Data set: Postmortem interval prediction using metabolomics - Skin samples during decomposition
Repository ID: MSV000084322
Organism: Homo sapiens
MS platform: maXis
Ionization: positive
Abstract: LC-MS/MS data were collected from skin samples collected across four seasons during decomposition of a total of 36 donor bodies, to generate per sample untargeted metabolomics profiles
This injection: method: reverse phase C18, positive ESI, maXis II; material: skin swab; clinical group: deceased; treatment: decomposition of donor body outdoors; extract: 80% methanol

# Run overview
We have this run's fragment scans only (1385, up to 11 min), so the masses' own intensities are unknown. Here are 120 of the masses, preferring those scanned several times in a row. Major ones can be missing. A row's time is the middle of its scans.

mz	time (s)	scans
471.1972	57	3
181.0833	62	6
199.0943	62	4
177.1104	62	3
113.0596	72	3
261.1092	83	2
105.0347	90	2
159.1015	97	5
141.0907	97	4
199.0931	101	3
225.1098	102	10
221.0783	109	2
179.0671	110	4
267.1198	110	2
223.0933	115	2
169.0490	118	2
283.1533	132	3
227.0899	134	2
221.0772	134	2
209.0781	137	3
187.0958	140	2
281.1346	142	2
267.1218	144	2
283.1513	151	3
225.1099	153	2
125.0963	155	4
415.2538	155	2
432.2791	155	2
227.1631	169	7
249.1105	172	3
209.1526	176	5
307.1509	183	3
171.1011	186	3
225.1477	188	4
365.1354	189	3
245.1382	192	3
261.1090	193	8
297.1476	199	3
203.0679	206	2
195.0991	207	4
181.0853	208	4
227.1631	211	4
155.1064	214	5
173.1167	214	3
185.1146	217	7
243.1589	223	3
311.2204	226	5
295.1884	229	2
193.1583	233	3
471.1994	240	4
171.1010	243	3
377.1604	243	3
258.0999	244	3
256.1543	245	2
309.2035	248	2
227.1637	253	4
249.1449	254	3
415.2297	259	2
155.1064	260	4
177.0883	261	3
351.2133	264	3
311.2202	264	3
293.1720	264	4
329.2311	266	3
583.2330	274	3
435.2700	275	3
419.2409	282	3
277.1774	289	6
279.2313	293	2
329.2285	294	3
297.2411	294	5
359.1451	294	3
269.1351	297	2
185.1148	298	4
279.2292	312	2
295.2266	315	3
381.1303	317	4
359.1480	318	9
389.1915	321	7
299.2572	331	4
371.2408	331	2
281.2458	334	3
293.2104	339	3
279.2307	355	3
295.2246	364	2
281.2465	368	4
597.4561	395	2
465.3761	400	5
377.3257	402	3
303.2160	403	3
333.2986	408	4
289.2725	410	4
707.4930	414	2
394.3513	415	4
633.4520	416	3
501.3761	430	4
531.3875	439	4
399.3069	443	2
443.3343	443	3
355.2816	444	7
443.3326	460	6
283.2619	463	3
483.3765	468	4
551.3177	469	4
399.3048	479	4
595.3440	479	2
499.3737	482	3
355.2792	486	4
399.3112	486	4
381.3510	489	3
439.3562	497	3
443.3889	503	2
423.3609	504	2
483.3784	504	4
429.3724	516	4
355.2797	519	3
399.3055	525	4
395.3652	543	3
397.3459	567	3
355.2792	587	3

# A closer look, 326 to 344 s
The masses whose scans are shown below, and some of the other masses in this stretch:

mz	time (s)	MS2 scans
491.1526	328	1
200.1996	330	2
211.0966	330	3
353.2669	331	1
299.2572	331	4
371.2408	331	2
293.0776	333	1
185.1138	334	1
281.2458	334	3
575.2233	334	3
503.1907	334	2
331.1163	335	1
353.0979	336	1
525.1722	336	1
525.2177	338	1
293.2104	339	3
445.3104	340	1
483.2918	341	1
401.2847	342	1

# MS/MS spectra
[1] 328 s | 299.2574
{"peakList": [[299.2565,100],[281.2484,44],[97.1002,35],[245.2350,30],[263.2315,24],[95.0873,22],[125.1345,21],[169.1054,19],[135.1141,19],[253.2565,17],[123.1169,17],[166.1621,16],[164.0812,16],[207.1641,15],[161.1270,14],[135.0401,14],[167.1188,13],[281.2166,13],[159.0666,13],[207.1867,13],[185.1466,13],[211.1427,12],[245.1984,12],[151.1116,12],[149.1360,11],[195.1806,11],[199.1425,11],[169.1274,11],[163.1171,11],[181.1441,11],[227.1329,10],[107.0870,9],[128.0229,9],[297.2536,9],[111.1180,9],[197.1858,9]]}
Composition C18H35O3+; not identified further. Much of the strong signal is not assigned to this ion.

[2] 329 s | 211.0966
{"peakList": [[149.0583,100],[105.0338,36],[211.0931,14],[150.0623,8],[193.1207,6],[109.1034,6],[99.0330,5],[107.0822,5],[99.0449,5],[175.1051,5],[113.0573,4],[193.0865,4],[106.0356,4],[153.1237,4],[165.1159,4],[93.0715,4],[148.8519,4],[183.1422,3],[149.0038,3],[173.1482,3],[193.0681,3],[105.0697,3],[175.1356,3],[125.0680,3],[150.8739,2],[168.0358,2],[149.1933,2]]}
Likely 2-(2-Hydroxyethoxy)ethyl benzoate, O=C(OCCOCCO)c1ccccc1 (C11H14O4, [M+H]+). Likely class: Benzene and substituted derivatives. This scan alone may not settle the call.
Assigned peaks:
m/z 99.0449 C5H7O2+
m/z 105.0338 C7H5O+ benzoyl
m/z 149.0583 C9H9O2+ (*CCOC(=O)c1ccccc1)
m/z 193.0865 C11H13O3+
Structure candidates for C11H14O4 [M+H]+, most likely first:
2-(2-Hydroxyethoxy)ethyl benzoate, O=C(OCCOCCO)c1ccccc1 0.77
none of these 0.23

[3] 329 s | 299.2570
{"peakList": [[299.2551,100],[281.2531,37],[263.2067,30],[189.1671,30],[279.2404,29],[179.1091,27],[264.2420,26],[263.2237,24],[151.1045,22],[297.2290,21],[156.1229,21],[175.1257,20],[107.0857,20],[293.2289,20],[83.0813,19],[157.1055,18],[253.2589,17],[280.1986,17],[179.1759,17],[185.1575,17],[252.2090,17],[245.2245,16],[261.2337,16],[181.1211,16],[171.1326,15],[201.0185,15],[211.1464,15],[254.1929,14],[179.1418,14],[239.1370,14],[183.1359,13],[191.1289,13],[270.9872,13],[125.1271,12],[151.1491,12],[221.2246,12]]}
Composition C18H35O3+; not identified further. This scan alone may not settle the call. Much of the strong signal is not assigned to this ion.

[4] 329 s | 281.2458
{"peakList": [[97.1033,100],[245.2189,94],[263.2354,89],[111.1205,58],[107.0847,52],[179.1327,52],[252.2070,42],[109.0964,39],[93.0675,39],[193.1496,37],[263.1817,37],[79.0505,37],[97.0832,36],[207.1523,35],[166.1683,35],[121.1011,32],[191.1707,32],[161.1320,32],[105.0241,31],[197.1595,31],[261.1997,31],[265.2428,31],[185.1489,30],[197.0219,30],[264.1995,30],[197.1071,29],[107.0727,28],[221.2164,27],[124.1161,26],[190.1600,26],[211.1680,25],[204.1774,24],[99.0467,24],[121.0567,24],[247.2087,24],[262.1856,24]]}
Losses from the precursor: H2O to 263.2354. No confident formula. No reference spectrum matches.

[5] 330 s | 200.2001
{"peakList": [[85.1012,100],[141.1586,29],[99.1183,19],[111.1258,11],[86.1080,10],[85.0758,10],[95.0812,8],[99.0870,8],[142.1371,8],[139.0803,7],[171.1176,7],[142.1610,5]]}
Composition C12H26NO+; not identified further. This scan alone may not settle the call.
Assigned peaks:
m/z 85.1012 C6H13+
m/z 99.1183 C7H15+

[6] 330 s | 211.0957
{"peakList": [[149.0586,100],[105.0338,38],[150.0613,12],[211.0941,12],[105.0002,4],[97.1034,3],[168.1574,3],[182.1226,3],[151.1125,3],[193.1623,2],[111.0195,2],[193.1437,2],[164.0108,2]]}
Likely 2-(2-Hydroxyethoxy)ethyl benzoate, O=C(OCCOCCO)c1ccccc1 (C11H14O4, [M+H]+). Likely class: Benzene and substituted derivatives. This scan alone may not settle the call.
Assigned peaks:
m/z 105.0338 C7H5O+ benzoyl
m/z 149.0586 C9H9O2+ (*CCOC(=O)c1ccccc1)
m/z 211.0941 C11H15O4+ (precursor)
Structure candidates for C11H14O4 [M+H]+, most likely first:
2-(2-Hydroxyethoxy)ethyl benzoate, O=C(OCCOCCO)c1ccccc1 0.77
none of these 0.23

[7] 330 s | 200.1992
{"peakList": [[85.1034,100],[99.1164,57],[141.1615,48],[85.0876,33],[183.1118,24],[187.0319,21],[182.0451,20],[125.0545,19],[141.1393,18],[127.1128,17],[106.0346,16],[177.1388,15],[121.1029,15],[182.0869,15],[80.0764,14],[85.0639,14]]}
Composition C12H26NO+; not identified further. This scan alone may not settle the call. Much of the strong signal is not assigned to this ion.

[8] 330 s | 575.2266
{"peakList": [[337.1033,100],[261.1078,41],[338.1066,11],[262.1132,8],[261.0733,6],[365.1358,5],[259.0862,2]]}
Best ion formula, uncertain: C31H36NaO9+.
Assigned peaks:
m/z 261.1078 C13H18NaO4+
m/z 337.1033 C18H18NaO5+

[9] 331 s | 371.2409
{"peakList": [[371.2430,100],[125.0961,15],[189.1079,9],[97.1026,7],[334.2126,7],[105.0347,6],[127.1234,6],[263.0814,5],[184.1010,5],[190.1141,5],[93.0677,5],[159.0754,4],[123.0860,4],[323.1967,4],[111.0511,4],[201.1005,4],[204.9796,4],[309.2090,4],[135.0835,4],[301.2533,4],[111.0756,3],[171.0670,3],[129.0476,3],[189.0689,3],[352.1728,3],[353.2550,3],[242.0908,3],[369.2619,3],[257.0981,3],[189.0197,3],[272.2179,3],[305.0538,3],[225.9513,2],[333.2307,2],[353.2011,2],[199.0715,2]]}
Fragments with one fitting formula: 127.1234 C7H15N2+, 97.1026 C7H13+. No confident formula. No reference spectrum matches.

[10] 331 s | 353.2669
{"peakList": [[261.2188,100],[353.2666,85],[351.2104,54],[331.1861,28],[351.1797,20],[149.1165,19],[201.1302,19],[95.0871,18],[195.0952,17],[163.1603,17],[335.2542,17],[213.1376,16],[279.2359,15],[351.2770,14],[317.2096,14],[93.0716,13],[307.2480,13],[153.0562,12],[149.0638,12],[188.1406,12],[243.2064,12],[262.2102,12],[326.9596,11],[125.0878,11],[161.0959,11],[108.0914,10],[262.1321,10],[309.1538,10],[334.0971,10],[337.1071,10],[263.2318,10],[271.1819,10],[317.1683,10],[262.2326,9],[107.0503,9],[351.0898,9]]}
Best ion formula, uncertain: C21H37O4+.

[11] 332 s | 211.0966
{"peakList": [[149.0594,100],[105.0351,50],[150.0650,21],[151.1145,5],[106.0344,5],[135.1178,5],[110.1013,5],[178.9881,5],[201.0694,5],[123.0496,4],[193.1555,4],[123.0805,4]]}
Likely 2-(2-Hydroxyethoxy)ethyl benzoate, O=C(OCCOCCO)c1ccccc1 (C11H14O4, [M+H]+). Likely class: Benzene and substituted derivatives.
Assigned peaks:
m/z 105.0351 C7H5O+ benzoyl
m/z 149.0594 C9H9O2+ (*CCOC(=O)c1ccccc1)
Structure candidates for C11H14O4 [M+H]+, most likely first:
2-(2-Hydroxyethoxy)ethyl benzoate, O=C(OCCOCCO)c1ccccc1 0.75
none of these 0.25

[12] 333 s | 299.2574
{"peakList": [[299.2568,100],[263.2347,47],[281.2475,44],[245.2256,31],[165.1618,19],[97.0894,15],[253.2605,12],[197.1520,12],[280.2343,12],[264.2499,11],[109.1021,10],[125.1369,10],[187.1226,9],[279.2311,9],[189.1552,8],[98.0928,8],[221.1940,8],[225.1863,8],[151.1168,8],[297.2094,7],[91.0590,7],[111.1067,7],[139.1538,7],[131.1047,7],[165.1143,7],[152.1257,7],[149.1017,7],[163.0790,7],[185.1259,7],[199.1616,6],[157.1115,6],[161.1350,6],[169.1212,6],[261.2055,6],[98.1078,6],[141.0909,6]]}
Best ion formula, uncertain: C18H35O3+.

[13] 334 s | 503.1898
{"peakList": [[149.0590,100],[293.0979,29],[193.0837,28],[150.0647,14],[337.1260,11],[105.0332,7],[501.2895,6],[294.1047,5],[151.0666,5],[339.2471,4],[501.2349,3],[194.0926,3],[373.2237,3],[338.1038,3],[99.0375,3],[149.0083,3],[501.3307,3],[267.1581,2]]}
Best ion formula, uncertain: C26H31O10+. This ion alone may not settle the call.
Assigned peaks:
m/z 105.0332 C7H5O+
m/z 149.0590 C9H9O2+

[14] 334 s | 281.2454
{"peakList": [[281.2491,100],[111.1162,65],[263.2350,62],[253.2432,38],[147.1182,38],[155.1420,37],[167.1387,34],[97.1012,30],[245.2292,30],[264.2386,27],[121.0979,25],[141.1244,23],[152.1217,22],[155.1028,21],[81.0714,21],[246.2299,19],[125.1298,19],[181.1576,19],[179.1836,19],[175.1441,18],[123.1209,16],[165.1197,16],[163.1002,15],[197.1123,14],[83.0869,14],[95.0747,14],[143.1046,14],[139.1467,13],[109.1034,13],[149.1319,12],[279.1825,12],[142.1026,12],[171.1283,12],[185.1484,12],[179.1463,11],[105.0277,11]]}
Best ion formula, uncertain: C18H33O2+.

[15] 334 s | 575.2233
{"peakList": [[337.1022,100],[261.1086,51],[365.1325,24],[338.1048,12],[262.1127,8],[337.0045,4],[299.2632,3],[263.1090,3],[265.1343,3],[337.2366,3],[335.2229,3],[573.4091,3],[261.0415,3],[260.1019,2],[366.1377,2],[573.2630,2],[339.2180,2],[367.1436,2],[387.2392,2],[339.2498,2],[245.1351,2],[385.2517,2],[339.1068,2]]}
Best ion formula, uncertain: C31H36NaO9+.
Assigned peaks:
m/z 261.1086 C13H18NaO4+
m/z 337.1022 C18H18NaO5+
m/z 365.1325 C20H22NaO5+

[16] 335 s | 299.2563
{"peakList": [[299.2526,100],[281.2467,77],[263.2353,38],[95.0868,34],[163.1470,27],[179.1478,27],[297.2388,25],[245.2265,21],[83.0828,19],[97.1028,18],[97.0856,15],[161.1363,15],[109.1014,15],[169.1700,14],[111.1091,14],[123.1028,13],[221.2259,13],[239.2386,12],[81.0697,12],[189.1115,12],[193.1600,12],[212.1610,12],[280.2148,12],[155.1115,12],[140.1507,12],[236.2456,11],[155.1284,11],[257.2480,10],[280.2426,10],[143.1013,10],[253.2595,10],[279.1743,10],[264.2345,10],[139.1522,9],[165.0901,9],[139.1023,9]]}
Losses from the precursor: H2O to 281.2467, 2 H2O to 263.2353, C2H2O to 257.2480, 3 H2O to 245.2265. Formula candidates: C18H35O3+, score 0.90. If C18H35O3+: peaks explained: 281.2467 C18H33O2+, 263.2353 C18H31O+, 257.2480 C16H33O2+, 245.2265 C18H29+, 239.2386 C16H31O+, 221.2259 C16H29+, 163.1470 C12H19+, 109.1014 C8H13+, 97.1028 C7H13+, 95.0868 C7H11+, 81.0697 C6H9+. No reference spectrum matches.

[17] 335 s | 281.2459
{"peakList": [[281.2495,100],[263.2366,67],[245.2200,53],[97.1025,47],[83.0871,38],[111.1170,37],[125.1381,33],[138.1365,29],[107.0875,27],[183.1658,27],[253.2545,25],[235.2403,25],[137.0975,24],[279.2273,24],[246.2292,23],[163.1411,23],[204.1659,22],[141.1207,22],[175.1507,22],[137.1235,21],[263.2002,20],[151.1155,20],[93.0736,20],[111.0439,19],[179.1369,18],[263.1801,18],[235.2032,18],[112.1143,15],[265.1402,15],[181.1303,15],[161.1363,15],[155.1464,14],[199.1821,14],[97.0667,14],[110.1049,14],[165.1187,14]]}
Best ion formula, uncertain: C18H33O2+. Much of the strong signal is not assigned to this ion.

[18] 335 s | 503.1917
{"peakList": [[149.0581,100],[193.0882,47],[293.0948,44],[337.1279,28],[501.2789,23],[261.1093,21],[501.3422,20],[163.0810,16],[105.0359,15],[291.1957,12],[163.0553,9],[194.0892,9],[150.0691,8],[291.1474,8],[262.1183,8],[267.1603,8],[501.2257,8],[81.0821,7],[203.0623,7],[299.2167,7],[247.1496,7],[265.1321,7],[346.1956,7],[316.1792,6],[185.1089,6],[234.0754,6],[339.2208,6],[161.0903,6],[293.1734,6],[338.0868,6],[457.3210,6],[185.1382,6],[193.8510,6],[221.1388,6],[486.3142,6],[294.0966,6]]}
C26H31O10+; most likely C26H30O10 as [M+H]+. No structure assigned. This scan alone may not settle the call.
Assigned peaks:
m/z 149.0581 C9H9O2+
m/z 163.0553 C13H7+
m/z 193.0882 C11H13O3+
m/z 221.1388 C10H21O5+
m/z 247.1496 C19H19+
m/z 267.1603 C15H23O4+
m/z 291.1957 C18H27O3+
m/z 293.1734 C17H25O4+
m/z 337.1279 C17H21O7+
Structure candidates for C26H30O10 [M+H]+, most likely first:
O=C(CCC(=O)OCCOCCOC(=O)c1ccccc1)OCCOCCOC(=O)c1ccccc1 (in silico) 0.18
none of these 0.82

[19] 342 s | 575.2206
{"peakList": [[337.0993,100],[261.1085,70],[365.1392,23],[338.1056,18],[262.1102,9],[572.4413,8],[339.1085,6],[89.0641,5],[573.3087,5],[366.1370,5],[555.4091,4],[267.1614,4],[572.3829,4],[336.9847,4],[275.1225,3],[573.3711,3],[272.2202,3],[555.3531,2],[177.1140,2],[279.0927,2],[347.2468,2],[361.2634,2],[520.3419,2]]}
Best ion formula, uncertain: C31H36NaO9+. Much of the strong signal is not assigned to this ion.

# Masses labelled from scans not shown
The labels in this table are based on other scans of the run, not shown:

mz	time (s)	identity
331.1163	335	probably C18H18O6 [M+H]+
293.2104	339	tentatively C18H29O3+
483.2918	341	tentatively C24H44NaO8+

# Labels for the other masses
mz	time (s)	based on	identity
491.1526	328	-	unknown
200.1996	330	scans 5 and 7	probably C12H26NO+
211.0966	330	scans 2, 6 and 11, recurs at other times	likely 2-(2-Hydroxyethoxy)ethyl benzoate, C11H14O4 [M+H]+, usually a lab contaminant (perhaps background, or a peak's tail)
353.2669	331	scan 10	tentatively C21H37O4+
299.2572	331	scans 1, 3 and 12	probably C18H35O3+ (the spectrum may be mixed)
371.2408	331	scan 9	unknown
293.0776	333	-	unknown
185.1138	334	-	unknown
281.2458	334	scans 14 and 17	tentatively C18H33O2+
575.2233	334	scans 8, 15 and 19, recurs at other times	tentatively C31H36NaO9+ (perhaps background, or a peak's tail)
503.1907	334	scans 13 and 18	probably C26H30O10 [M+H]+
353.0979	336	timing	probably [M+Na]+ of the molecule that gives 331.1163 (C18H18O6)
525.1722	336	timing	probably [M+Na]+ of the molecule that gives 503.1907 (C26H30O10)
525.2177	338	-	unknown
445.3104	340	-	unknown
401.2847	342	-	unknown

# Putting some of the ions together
- At 334 s, 2 masses probably come from one molecule, C26H30O10: 503.1907 [M+H]+ and 525.1722 [M+Na]+.
- At 335 s, 2 masses probably come from one molecule, C18H18O6: 331.1163 [M+H]+ and 353.0979 [M+Na]+.